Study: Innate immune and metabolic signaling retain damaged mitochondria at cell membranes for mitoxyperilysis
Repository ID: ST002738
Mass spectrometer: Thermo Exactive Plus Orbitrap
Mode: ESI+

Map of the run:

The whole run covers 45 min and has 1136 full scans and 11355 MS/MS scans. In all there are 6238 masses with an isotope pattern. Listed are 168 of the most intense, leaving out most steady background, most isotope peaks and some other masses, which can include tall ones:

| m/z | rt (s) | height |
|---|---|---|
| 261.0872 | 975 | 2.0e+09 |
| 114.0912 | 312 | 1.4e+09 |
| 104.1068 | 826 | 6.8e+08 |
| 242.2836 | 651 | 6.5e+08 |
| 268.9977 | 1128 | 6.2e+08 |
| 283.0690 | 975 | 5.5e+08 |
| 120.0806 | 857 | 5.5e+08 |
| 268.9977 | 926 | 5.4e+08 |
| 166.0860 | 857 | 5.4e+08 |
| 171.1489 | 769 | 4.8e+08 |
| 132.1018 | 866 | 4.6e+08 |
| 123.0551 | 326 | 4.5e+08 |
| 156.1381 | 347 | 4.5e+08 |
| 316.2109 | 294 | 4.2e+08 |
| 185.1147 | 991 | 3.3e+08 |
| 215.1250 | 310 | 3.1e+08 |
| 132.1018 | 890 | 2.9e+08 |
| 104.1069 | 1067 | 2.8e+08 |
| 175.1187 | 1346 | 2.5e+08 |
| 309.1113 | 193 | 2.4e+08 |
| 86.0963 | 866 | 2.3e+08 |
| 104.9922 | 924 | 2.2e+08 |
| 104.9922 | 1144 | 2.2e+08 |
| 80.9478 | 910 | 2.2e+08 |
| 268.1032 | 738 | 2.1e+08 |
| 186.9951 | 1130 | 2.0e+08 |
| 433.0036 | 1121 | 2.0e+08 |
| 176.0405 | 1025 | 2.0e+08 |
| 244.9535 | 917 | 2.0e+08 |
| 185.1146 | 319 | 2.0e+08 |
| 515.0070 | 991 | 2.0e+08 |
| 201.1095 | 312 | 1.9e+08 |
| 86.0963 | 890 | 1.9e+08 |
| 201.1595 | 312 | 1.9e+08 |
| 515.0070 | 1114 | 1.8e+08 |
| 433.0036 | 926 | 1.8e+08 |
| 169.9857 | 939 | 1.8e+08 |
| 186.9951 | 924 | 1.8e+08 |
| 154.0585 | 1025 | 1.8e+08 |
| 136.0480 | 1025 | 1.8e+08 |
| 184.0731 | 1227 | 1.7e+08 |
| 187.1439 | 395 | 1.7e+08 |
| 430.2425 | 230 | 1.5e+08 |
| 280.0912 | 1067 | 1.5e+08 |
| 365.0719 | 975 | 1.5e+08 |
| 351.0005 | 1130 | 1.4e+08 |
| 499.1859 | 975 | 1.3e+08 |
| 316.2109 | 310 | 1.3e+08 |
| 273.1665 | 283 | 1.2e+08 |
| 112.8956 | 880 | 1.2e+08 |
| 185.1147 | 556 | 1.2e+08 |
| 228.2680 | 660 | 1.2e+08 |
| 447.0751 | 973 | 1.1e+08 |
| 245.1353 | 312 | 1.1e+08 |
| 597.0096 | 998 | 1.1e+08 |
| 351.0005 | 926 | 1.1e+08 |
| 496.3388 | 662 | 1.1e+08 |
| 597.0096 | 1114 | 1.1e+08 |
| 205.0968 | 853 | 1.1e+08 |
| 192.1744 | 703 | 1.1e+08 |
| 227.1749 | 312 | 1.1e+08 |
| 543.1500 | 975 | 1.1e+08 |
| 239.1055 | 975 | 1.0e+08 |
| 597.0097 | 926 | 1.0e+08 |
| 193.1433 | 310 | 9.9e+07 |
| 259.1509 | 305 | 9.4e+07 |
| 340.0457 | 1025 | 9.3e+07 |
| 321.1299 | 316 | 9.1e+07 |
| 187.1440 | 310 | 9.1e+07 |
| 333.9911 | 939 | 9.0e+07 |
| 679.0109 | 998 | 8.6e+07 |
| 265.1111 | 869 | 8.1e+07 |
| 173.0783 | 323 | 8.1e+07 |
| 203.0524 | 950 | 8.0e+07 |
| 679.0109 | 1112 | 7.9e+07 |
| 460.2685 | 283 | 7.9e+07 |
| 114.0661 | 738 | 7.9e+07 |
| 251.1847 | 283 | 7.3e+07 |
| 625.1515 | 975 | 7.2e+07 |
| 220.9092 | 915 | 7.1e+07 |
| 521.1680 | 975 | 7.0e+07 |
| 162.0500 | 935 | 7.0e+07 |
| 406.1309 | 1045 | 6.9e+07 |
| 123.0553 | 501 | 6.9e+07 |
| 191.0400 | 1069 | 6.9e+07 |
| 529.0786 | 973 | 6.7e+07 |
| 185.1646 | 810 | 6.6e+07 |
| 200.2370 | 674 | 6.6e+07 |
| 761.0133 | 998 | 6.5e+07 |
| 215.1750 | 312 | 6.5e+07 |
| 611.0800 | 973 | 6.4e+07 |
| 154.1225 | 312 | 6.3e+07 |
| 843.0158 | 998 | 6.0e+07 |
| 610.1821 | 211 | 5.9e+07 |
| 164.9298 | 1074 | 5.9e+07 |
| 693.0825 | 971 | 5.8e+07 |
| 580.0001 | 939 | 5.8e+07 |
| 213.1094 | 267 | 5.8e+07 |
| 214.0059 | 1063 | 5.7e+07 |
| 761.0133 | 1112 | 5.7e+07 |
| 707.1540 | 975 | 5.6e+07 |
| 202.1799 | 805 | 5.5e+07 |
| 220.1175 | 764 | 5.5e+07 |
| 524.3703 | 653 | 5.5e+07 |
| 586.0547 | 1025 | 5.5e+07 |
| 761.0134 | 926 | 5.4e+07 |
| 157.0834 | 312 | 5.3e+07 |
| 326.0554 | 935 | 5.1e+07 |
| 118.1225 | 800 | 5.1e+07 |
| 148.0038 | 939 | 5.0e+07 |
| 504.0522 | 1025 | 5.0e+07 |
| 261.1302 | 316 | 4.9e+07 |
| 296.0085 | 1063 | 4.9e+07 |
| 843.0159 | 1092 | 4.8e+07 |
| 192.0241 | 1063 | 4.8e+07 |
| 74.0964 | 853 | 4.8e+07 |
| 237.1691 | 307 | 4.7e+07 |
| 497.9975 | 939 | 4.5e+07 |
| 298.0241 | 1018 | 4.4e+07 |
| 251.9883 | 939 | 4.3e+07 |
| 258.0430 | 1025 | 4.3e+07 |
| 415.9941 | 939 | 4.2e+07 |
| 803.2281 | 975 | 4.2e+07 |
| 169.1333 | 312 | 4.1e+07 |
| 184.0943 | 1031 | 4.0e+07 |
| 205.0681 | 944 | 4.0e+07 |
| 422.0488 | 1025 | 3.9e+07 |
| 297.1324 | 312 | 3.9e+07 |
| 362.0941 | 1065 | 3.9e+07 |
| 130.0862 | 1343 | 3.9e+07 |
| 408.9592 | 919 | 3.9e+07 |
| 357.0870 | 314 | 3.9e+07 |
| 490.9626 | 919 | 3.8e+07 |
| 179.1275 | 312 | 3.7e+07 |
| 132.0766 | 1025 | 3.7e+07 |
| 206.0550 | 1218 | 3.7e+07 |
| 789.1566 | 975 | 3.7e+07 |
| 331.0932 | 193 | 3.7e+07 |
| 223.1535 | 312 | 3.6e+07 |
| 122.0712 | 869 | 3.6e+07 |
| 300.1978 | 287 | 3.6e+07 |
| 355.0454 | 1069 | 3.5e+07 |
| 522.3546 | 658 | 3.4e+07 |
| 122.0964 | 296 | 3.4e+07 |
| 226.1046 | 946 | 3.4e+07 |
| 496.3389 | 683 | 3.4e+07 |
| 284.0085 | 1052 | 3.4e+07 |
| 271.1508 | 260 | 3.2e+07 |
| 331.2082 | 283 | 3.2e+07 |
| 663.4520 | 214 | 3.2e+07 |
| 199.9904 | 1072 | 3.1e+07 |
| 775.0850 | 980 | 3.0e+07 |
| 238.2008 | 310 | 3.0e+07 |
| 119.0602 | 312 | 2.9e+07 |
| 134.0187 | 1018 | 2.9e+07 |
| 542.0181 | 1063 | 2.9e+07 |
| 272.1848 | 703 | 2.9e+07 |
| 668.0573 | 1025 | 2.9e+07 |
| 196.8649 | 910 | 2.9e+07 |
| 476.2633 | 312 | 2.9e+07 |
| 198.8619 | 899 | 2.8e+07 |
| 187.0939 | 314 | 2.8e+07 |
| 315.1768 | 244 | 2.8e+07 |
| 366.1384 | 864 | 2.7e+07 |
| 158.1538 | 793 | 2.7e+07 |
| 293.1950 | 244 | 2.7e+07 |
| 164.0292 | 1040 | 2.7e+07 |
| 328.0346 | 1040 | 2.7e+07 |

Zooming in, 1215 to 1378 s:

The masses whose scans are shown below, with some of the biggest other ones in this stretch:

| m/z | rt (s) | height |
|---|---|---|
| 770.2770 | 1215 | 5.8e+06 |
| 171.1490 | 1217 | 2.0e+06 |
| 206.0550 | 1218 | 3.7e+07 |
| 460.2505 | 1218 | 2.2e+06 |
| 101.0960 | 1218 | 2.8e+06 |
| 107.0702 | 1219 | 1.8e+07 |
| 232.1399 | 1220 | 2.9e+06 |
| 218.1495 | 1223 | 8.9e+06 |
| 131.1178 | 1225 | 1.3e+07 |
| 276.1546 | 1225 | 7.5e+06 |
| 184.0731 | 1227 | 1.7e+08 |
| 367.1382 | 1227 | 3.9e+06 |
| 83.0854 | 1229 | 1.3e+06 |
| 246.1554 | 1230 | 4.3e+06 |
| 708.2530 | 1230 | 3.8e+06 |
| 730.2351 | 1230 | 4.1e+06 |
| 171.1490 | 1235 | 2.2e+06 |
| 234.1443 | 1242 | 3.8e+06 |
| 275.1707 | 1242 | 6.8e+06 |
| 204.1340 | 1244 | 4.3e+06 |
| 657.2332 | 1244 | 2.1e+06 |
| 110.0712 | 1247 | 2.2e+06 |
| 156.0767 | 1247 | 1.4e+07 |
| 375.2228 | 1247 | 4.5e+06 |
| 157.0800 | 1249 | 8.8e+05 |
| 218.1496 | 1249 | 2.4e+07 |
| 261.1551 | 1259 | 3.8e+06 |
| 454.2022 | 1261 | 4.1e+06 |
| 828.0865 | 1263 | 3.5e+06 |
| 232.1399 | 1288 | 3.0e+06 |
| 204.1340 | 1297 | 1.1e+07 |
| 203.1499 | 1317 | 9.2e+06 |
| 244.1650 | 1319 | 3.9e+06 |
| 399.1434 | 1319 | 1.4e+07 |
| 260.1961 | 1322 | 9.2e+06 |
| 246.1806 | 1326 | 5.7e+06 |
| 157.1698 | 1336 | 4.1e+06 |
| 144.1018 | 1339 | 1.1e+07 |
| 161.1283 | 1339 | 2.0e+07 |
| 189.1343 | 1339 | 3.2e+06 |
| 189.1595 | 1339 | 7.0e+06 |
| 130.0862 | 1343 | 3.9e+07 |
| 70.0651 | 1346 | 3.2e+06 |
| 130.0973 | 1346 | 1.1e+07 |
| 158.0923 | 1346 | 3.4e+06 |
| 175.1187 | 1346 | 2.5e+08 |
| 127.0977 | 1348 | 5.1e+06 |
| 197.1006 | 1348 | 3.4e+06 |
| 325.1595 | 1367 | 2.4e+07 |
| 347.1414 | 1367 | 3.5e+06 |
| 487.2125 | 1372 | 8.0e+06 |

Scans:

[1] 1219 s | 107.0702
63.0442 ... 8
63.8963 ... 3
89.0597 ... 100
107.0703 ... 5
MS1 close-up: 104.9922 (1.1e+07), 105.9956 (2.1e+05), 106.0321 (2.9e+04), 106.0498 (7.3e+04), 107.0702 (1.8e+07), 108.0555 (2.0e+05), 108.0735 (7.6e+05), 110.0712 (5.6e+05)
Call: Composition C4H11O3+; not identified further.
Candidates for C4H10O3 [M+H]+, with the chance of each:
- Diethylene glycol, OCCOCCO, p=0.11
- 1,2,4-Butanetriol, OCCC(O)CO, p=0.06
- 3-methoxypropane-1,2-diol, COCC(O)CO, p=0.03
- other, p=0.80
Assigned peaks:
- 63.0442 = C2H7O2+ (C2H4O lost)
- 89.0597 = C4H9O2+ (H2O lost)
- 107.0703 = precursor

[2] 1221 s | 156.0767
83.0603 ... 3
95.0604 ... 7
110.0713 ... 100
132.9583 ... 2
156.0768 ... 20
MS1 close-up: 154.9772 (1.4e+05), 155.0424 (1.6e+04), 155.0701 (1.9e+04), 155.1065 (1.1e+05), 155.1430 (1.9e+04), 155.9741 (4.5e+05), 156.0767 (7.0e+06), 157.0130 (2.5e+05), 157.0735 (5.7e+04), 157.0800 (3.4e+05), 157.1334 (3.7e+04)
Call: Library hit: histidine; C6H9N3O2; [M+H]+; NC(Cc1cnc[nH]1)C(=O)O. Class: Carboxylic acids and derivatives.
Assigned peaks:
- 83.0603 = C4H7N2+ (C2H3NO2 lost)
- 95.0604 = C5H7N2+ (CH3NO2 lost)
- 110.0713 = C5H8N3+ histidine immonium
- 156.0768 = precursor

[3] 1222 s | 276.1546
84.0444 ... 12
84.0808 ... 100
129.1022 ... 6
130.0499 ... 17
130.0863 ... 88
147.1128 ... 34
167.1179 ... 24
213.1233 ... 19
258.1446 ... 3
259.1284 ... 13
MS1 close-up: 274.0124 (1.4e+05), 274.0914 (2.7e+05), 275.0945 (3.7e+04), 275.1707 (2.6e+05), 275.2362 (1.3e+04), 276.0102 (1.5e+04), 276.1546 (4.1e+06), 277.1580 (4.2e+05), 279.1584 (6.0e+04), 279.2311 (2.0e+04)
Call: [M+H]+ of C11H21N3O5; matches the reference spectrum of C(=O)(O)C(N)CCC(=O)NCCCCC(N)C(=O)O. Isomers are not excluded. Compound class: Carboxylic acids and derivatives.
Assigned peaks:
- 84.0444 = C4H6NO+
- 84.0808 = C5H10N+
- 129.1022 = C6H13N2O+
- 130.0499 = C5H8NO3+
- 130.0863 = C6H12NO2+
- 147.1128 = C6H15N2O2+
- 167.1179 = C9H15N2O+
- 213.1233 = C10H17N2O3+ (CH5NO2 lost)
- 258.1446 = C11H20N3O4+ (H2O lost)
- 259.1284 = C11H19N2O5+ (NH3 lost)

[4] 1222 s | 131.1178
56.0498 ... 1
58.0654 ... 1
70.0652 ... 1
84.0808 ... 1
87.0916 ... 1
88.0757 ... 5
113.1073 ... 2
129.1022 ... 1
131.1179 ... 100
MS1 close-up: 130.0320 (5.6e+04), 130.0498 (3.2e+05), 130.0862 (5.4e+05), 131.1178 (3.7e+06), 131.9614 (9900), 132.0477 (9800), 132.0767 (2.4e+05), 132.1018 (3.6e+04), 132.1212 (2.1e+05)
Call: Tentative: 1-Piperazineethanol (C6H14N2O, [M+H]+), OCCN1CCNCC1, or a close isomer.
Assigned peaks:
- 56.0498 = C3H6N+ (C3H9NO lost)
- 58.0654 = C3H8N+ (C3H7NO lost)
- 70.0652 = C4H8N+ (C2H7NO lost)
- 84.0808 = C5H10N+ (CH5NO lost)
- 88.0757 = C4H10NO+ (C2H5N lost)
- 113.1073 = C6H13N2+ (H2O lost)
- 131.1179 = precursor

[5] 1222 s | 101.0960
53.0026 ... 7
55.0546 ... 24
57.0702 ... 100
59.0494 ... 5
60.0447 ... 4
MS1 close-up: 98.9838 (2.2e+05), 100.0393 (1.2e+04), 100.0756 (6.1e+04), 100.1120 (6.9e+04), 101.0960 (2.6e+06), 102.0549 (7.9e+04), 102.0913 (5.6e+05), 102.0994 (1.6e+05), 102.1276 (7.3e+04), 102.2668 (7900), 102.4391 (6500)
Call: C6H13O+; most likely C6H12O as [M+H]+. No structure assigned. Likely class: Organooxygen compounds.
Candidates, with the chance of each:
- n-Butyl vinyl ether, C=COCCCC as [M+H]+, p=0.16
- 2-Butoxyethanol, CCCCOCCO as [M+H-H2O]+, p=0.04
- 1-ethenoxy-2-methylpropane, C=COCC(C)C as [M+H]+, p=0.04
- 3-methylpentanal, CCC(C)CC=O as [M+H]+, p=0.03
- 3,3-Dimethylbutyraldehyde, CC(C)(C)CC=O as [M+H]+, p=0.03
- other, p=0.70
Assigned peaks:
- 55.0546 = C4H7+ (C2H6O lost)
- 57.0702 = C4H9+ (C2H4O lost)
- 59.0494 = C3H7O+ (C3H6 lost)

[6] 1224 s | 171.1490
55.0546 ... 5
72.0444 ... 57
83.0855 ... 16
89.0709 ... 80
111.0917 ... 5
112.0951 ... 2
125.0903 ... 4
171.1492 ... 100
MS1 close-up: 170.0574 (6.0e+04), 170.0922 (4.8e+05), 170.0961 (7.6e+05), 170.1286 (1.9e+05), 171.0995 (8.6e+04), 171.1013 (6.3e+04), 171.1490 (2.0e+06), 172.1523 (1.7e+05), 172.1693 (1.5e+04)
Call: C9H19N2O+; most likely C9H18N2O as [M+H]+. No structure assigned.
Candidates for C9H18N2O [M+H]+, with the chance of each:
- 3-Cyclohexyl-1,1-dimethylurea, CN(C)C(=O)NC1CCCCC1, p=0.28
- other, p=0.72
Assigned peaks:
- 55.0546 = C4H7+
- 72.0444 = C3H6NO+ (C6H13N lost)
- 83.0855 = C6H11+ (C3H8N2O lost)
- 89.0709 = C3H9N2O+ (C6H10 lost)
- 111.0917 = C6H11N2+ (C3H8O lost)
- 171.1492 = precursor

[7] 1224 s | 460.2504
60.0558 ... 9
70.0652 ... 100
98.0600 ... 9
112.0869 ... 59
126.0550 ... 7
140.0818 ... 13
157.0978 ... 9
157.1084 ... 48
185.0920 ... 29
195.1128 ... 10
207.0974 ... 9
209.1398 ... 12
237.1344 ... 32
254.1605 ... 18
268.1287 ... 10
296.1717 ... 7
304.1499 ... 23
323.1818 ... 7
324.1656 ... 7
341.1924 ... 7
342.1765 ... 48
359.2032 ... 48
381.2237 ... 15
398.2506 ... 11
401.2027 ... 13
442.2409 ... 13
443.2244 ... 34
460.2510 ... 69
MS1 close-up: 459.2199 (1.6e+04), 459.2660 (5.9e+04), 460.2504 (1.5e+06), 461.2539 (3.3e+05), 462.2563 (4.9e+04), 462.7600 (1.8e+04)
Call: C18H34N7O7+; most likely C18H33N7O7 as [M+H]+. No structure assigned. Likely class: Polypeptides.
Candidates for C18H33N7O7 [M+H]+, with the chance of each:
- CC(O)C(NC(=O)C(CO)NC(=O)C1CCCN1C(=O)C(N)CCCNC(=N)N)C(=O)O (in silico), p=0.10
- other, p=0.90
Assigned peaks:
- 70.0652 = C4H8N+
- 98.0600 = C5H8NO+
- 112.0869 = C5H10N3+
- 126.0550 = C6H8NO2+
- 140.0818 = C6H10N3O+
- 157.0978 = C7H13N2O2+
- 157.1084 = C6H13N4O+
- 185.0920 = C8H13N2O3+
- 195.1128 = C10H15N2O2+
- 207.0974 = C7H15N2O5+
- 209.1398 = C10H17N4O+
- 237.1344 = C11H17N4O2+
- 268.1287 = C12H18N3O4+
- 296.1717 = C13H22N5O3+
- 304.1499 = C12H22N3O6+
- 324.1656 = C14H22N5O4+
- 341.1924 = C14H25N6O4+
- 342.1765 = C14H24N5O5+
- 359.2032 = C14H27N6O5+
- 381.2237 = C17H29N6O4+ (CH5NO3 lost)
- 398.2506 = C17H32N7O4+ (CH2O3 lost)
- 401.2027 = C17H29N4O7+ (CH5N3 lost)
- 442.2409 = C18H32N7O6+ (H2O lost)
- 443.2244 = C18H31N6O7+ (NH3 lost)
- 460.2510 = precursor

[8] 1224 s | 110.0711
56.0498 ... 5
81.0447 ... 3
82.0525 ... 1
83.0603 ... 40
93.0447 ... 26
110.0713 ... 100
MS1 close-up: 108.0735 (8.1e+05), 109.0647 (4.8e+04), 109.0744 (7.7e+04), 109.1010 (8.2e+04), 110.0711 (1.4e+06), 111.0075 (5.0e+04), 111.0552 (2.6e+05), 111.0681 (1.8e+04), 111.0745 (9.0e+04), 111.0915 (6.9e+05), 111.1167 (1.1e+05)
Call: Composition C5H8N3+; not identified further. Possibly formed in the source.
Assigned peaks:
- 56.0498 = C3H6N+ (C2H2N2 lost)
- 81.0447 = C4H5N2+ (CH3N lost)
- 83.0603 = C4H7N2+ (HCN lost)
- 93.0447 = C5H5N2+ (NH3 lost)
- 110.0713 = precursor

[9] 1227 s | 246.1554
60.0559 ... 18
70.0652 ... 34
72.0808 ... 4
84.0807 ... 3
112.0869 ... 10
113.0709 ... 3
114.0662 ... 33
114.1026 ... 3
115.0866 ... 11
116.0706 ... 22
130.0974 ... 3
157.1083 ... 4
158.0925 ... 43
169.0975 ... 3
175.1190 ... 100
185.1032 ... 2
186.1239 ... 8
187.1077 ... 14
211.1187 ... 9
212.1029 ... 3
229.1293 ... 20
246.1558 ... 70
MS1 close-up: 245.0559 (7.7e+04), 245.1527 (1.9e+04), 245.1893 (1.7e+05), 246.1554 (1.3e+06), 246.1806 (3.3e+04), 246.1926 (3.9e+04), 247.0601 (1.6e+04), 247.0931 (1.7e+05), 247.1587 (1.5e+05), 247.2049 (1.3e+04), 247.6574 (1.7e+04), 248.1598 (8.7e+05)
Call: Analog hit: Valylarginine | CC(C)C(N)C(=O)NC(CCCN=C(N)N)C(=O)O | [M+H]+ | delta -28.0313 | -C2H4. So [M+H]+ of C9H19N5O3. Treat the relationship as a lead only.
Assigned peaks:
- 70.0652 = C4H8N+
- 72.0808 = C4H10N+
- 84.0807 = C5H10N+
- 112.0869 = C5H10N3+
- 113.0709 = C5H9N2O+
- 114.0662 = C4H8N3O+
- 114.1026 = C5H12N3+
- 115.0866 = C5H11N2O+
- 116.0706 = C5H10NO2+
- 130.0974 = C5H12N3O+
- 157.1083 = C6H13N4O+ (C3H7NO2 lost)
- 158.0925 = C6H12N3O2+ (C3H8N2O lost)
- 169.0975 = C8H13N2O2+ (CH7N3O lost)
- 175.1190 = C6H15N4O2+ (C3H5NO lost)
- 185.1032 = C7H13N4O2+ (C2H7NO lost)
- 186.1239 = C8H16N3O2+ (CH4N2O lost)
- 187.1077 = C8H15N2O3+ (CH5N3 lost)
- 211.1187 = C9H15N4O2+ (H2O + NH3 lost)
- 229.1293 = C9H17N4O3+ (NH3 lost)
- 246.1558 = precursor

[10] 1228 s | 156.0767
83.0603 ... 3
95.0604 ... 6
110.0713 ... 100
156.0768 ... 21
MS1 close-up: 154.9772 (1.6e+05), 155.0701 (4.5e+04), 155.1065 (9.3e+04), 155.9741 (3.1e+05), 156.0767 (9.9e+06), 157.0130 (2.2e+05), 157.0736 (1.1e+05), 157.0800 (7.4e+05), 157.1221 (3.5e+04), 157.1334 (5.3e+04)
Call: Putatively histidine (C6H9N3O2, [M+H]+): c1(CC(N)C(=O)O)cnc[nH]1. Class: Organic acids and derivatives > Carboxylic acids and derivatives.
Assigned peaks:
- 83.0603 = C4H7N2+ (C2H3NO2 lost)
- 95.0604 = C5H7N2+ (CH3NO2 lost)
- 110.0713 = C5H8N3+ histidine immonium
- 156.0768 = precursor

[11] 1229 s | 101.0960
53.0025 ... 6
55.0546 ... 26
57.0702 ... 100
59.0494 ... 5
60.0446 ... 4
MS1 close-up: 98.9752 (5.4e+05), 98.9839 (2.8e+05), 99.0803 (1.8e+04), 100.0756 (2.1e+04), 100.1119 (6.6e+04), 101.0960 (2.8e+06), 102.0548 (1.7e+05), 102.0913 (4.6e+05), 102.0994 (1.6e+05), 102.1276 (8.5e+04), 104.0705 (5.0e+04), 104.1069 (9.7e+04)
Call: C6H13O+; most likely C6H12O as [M+H]+. No structure assigned. Likely class: Organooxygen compounds.
Candidates, with the chance of each:
- n-Butyl vinyl ether, C=COCCCC as [M+H]+, p=0.16
- 2-Butoxyethanol, CCCCOCCO as [M+H-H2O]+, p=0.04
- 1-ethenoxy-2-methylpropane, C=COCC(C)C as [M+H]+, p=0.04
- 3-methylpentanal, CCC(C)CC=O as [M+H]+, p=0.03
- 3,3-Dimethylbutyraldehyde, CC(C)(C)CC=O as [M+H]+, p=0.03
- other, p=0.70
Assigned peaks:
- 55.0546 = C4H7+ (C2H6O lost)
- 57.0702 = C4H9+ (C2H4O lost)
- 59.0494 = C3H7O+ (C3H6 lost)

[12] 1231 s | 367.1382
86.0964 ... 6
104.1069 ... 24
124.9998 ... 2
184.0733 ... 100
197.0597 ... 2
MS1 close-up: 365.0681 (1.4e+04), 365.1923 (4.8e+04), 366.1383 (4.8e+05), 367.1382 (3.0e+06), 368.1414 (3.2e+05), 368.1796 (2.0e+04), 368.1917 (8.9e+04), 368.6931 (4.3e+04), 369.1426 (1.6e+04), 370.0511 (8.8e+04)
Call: Composition C10H29N2O8P2+; not identified further. This ion alone may not settle the call.
Assigned peaks:
- 86.0964 = C5H12N+
- 104.1069 = C5H14NO+
- 184.0733 = C5H15NO4P+

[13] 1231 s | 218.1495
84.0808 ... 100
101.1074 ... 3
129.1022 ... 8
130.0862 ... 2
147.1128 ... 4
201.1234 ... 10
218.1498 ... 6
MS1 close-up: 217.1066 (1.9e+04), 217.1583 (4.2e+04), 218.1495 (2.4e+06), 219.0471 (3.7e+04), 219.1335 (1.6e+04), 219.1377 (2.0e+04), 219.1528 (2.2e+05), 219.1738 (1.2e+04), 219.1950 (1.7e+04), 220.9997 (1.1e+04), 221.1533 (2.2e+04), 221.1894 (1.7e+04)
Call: Composition C9H20N3O3+; not identified further. Likely class: Carboxylic acids and derivatives.
Assigned peaks:
- 84.0808 = C5H10N+
- 129.1022 = C6H13N2O+ (C3H7NO2 lost)
- 147.1128 = C6H15N2O2+ (C3H5NO lost)
- 201.1234 = C9H17N2O3+ (NH3 lost)
- 218.1498 = precursor

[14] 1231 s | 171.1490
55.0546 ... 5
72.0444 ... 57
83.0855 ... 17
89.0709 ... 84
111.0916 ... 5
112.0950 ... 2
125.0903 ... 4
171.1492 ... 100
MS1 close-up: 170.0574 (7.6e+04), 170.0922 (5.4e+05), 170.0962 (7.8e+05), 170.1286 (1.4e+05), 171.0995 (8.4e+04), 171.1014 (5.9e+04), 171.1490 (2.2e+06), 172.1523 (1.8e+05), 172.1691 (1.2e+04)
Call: C9H19N2O+; most likely C9H18N2O as [M+H]+. No structure assigned.
Candidates for C9H18N2O [M+H]+, with the chance of each:
- 3-Cyclohexyl-1,1-dimethylurea, CN(C)C(=O)NC1CCCCC1, p=0.28
- other, p=0.72
Assigned peaks:
- 55.0546 = C4H7+
- 72.0444 = C3H6NO+ (C6H13N lost)
- 83.0855 = C6H11+ (C3H8N2O lost)
- 89.0709 = C3H9N2O+ (C6H10 lost)
- 111.0916 = C6H11N2+ (C3H8O lost)
- 171.1492 = precursor

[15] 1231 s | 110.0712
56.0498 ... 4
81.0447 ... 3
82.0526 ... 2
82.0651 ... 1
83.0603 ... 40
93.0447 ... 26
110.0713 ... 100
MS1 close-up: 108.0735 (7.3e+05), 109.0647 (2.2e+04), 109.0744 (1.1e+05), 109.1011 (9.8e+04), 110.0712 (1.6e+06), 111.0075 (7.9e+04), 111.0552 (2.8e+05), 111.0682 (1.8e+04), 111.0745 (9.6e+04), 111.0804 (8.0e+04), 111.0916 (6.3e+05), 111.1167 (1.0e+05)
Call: Composition C5H8N3+; not identified further. Possibly formed in the source.
Assigned peaks:
- 56.0498 = C3H6N+ (C2H2N2 lost)
- 81.0447 = C4H5N2+ (CH3N lost)
- 83.0603 = C4H7N2+ (HCN lost)
- 93.0447 = C5H5N2+ (NH3 lost)
- 110.0713 = precursor

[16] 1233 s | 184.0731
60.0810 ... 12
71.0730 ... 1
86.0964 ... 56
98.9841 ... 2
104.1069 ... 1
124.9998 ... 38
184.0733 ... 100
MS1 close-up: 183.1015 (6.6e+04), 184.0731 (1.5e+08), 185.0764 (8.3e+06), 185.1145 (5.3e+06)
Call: Composition C5H15NO4P+; not identified further. Possibly formed in the source.
Assigned peaks:
- 60.0810 = C3H10N+
- 86.0964 = C5H12N+ (H3PO4 lost)
- 124.9998 = C2H6O4P+ (C3H9N lost)
- 184.0733 = precursor

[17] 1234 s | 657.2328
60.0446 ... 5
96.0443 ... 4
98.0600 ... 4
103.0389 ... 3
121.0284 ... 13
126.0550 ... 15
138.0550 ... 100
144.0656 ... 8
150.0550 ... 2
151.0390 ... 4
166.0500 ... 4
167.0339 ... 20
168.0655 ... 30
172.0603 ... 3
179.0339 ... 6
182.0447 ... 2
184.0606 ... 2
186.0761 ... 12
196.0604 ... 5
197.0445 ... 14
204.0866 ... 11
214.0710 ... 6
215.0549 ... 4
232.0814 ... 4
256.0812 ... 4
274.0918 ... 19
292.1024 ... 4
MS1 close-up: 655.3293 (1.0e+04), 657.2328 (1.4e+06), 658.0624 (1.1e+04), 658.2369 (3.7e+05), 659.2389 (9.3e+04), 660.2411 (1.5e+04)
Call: Putatively 3'-SLN (C25H42N2O19, [M+H-H2O]+): C(O)(CO)C(O)C1OC(OC2C(O)C(CO)OC(OC3C(CO)OC(O)C(NC(C)=O)C3O)C2O)(C(=O)O)CC(O)C1NC(C)=O The isomer 6'-SLN (CC(=O)NC1C(O)OC(CO)C(OC2OC(COC3(C(=O)O)CC(O)C(NC(C)=O)C(C(O)C(O)CO)O3)C(O)C(O)C2O)C1O) fits about as well. (Organic oxygen compounds / Organooxygen compounds).
Assigned peaks:
- 96.0443 = C5H6NO+
- 98.0600 = C5H8NO+
- 103.0389 = C4H7O3+
- 121.0284 = C7H5O2+
- 126.0550 = C6H8NO2+
- 138.0550 = C7H8NO2+
- 144.0656 = C6H10NO3+
- 150.0550 = C8H8NO2+
- 151.0390 = C8H7O3+
- 166.0500 = C8H8NO3+
- 167.0339 = C8H7O4+
- 168.0655 = C8H10NO3+
- 172.0603 = C7H10NO4+
- 179.0339 = C9H7O4+
- 182.0447 = C8H8NO4+
- 184.0606 = C8H10NO4+
- 186.0761 = C8H12NO4+
- 196.0604 = C9H10NO4+
- 197.0445 = C9H9O5+
- 204.0866 = C8H14NO5+
- 214.0710 = C9H12NO5+
- 215.0549 = C9H11O6+
- 232.0814 = C9H14NO6+
- 256.0812 = C11H14NO6+
- 274.0918 = C11H16NO7+
- 292.1024 = C11H18NO8+

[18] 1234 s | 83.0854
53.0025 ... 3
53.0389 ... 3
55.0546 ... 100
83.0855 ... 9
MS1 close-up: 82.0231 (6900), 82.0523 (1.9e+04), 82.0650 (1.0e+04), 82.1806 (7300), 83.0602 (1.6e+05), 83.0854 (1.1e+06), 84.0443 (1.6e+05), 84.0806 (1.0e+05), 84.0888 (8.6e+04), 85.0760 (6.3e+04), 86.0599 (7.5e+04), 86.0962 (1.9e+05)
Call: Composition C6H11+; not identified further.
Assigned peaks:
- 55.0546 = C4H7+ (C2H4 lost)
- 83.0855 = precursor

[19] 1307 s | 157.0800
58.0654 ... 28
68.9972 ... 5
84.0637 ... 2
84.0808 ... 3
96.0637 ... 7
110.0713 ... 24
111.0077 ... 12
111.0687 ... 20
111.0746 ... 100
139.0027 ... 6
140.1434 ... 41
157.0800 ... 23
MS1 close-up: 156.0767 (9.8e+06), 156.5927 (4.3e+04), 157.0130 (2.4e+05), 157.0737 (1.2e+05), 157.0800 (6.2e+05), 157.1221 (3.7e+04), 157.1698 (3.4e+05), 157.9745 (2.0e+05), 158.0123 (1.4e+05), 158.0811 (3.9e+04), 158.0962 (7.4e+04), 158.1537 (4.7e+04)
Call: Ion formula probably C6H10N3O2+. The selected precursor is its M+1 isotope peak. The spectrum may be mixed.

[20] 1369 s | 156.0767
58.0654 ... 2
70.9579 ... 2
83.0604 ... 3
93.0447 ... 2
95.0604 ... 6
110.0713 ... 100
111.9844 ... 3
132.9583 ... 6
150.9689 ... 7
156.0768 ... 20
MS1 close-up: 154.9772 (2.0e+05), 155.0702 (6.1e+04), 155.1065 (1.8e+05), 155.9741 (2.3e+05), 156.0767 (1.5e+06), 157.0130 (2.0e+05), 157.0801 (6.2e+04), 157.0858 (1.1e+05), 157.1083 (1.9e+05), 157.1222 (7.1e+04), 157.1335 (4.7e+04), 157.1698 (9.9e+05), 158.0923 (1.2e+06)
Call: Putatively histidine (C6H9N3O2, [M+H]+): NC(Cc1cnc[nH]1)C(=O)O. Belongs to Carboxylic acids and derivatives.
Assigned peaks:
- 83.0604 = C4H7N2+ (C2H3NO2 lost)
- 93.0447 = C5H5N2+ (CH5NO2 lost)
- 95.0604 = C5H7N2+ (CH3NO2 lost)
- 110.0713 = C5H8N3+ histidine immonium
- 156.0768 = precursor

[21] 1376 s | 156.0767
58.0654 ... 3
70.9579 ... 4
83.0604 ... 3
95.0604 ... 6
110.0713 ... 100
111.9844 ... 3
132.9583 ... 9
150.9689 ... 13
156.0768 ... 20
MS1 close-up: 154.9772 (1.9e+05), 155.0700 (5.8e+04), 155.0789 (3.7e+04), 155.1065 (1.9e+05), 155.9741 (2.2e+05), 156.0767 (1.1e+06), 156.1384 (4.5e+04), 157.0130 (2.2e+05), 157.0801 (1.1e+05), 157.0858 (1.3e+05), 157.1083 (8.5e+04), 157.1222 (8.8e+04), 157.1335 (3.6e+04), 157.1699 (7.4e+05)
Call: Level 2: histidine | C6H9N3O2 | [M+H]+ | NC(Cc1cnc[nH]1)C(=O)O. Compound class: Carboxylic acids and derivatives.
Assigned peaks:
- 83.0604 = C4H7N2+ (C2H3NO2 lost)
- 95.0604 = C5H7N2+ (CH3NO2 lost)
- 110.0713 = C5H8N3+ histidine immonium
- 156.0768 = precursor

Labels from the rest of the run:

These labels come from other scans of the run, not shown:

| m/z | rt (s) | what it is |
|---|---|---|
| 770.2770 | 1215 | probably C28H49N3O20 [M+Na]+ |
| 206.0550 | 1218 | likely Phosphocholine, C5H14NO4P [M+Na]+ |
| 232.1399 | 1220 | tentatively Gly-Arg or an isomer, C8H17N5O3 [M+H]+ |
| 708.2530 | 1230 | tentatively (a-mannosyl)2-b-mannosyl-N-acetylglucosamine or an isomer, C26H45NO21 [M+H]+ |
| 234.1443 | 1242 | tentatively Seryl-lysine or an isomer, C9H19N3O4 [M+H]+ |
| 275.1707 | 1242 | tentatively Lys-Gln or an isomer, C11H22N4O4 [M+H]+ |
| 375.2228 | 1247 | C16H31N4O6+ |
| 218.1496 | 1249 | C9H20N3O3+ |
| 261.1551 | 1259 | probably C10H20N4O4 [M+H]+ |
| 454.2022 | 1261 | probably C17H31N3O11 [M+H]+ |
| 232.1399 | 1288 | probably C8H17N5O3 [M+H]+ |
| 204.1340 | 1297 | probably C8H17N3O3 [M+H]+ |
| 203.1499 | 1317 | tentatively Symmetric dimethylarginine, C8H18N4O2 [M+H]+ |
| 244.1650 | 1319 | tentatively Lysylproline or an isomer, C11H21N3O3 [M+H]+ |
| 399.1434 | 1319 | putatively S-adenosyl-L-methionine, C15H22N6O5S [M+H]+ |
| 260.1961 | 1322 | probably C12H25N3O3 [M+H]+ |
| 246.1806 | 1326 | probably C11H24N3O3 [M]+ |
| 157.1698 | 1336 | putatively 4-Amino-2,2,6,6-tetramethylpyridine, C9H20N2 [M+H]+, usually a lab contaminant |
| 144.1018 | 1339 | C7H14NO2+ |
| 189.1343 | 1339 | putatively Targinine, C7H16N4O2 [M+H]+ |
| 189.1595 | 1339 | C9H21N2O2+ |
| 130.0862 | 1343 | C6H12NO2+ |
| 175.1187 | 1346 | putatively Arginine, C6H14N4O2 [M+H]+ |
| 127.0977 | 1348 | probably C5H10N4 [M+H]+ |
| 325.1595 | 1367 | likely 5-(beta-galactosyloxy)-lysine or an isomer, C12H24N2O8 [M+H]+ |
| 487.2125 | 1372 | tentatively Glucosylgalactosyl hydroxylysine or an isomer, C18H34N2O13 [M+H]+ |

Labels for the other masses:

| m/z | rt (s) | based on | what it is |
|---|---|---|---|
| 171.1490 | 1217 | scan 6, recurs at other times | probably C9H18N2O [M+H]+ (perhaps background, or a peak's tail) |
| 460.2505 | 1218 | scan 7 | probably C18H33N7O7 [M+H]+ |
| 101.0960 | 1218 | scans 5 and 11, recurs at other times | probably C6H12O [M+H]+ (perhaps background, or a peak's tail) |
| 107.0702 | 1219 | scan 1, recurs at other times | C4H11O3+ (perhaps background, or a peak's tail) |
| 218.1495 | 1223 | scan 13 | C9H20N3O3+ |
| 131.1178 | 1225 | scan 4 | tentatively 1-Piperazineethanol or an isomer, C6H14N2O [M+H]+, usually a lab contaminant |
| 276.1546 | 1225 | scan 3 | putatively NC(CCCCNC(=O)CCC(N)C(=O)O)C(=O)O, C11H21N3O5 [M+H]+ |
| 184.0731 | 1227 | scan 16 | C5H15NO4P+ |
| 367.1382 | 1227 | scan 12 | probably C10H29N2O8P2+ |
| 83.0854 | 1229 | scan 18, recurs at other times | C6H11+ (perhaps background, or a peak's tail) |
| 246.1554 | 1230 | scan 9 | probably C9H19N5O3 [M+H]+ |
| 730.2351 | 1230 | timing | probably [M+Na]+ of the molecule that gives 708.2530 (tentatively (a-mannosyl)2-b-mannosyl-N-acetylglucosamine or an isomer) |
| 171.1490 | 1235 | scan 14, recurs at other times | probably C9H18N2O [M+H]+ (perhaps background, or a peak's tail) |
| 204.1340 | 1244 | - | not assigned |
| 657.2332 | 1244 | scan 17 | putatively 3'-SLN or an isomer, C25H42N2O19 [M+H-H2O]+ |
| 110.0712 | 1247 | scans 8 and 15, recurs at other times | C5H8N3+ (perhaps background, or a peak's tail) |
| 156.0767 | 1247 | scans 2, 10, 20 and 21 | putatively histidine, C6H9N3O2 [M+H]+ |
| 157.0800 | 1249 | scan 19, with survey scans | probably an isotope peak of 156.0767 |
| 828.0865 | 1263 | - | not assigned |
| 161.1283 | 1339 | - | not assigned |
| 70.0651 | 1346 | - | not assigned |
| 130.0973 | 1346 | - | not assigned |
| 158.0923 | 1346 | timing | probably [M+H-NH3]+ of the molecule that gives 175.1187 (putatively Arginine) |
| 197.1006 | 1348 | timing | probably [M+Na]+ of the molecule that gives 175.1187 (putatively Arginine) |
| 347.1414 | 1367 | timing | probably [M+Na]+ of the molecule that gives 325.1595 (likely 5-(beta-galactosyloxy)-lysine or an isomer) |

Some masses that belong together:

- At 1230 s, 2 masses probably come from one molecule, tentatively (a-mannosyl)2-b-mannosyl-N-acetylglucosamine or an isomer (C26H45NO21): 708.2530 [M+H]+ and 730.2351 [M+Na]+.
- At 1346 s, 3 masses probably come from one molecule, putatively Arginine (C6H14N4O2): 175.1187 [M+H]+, 197.1006 [M+Na]+ and 158.0923 [M+H-NH3]+.
- At 1367 s, 2 masses probably come from one molecule, likely 5-(beta-galactosyloxy)-lysine or an isomer (C12H24N2O8): 325.1595 [M+H]+ and 347.1414 [M+Na]+.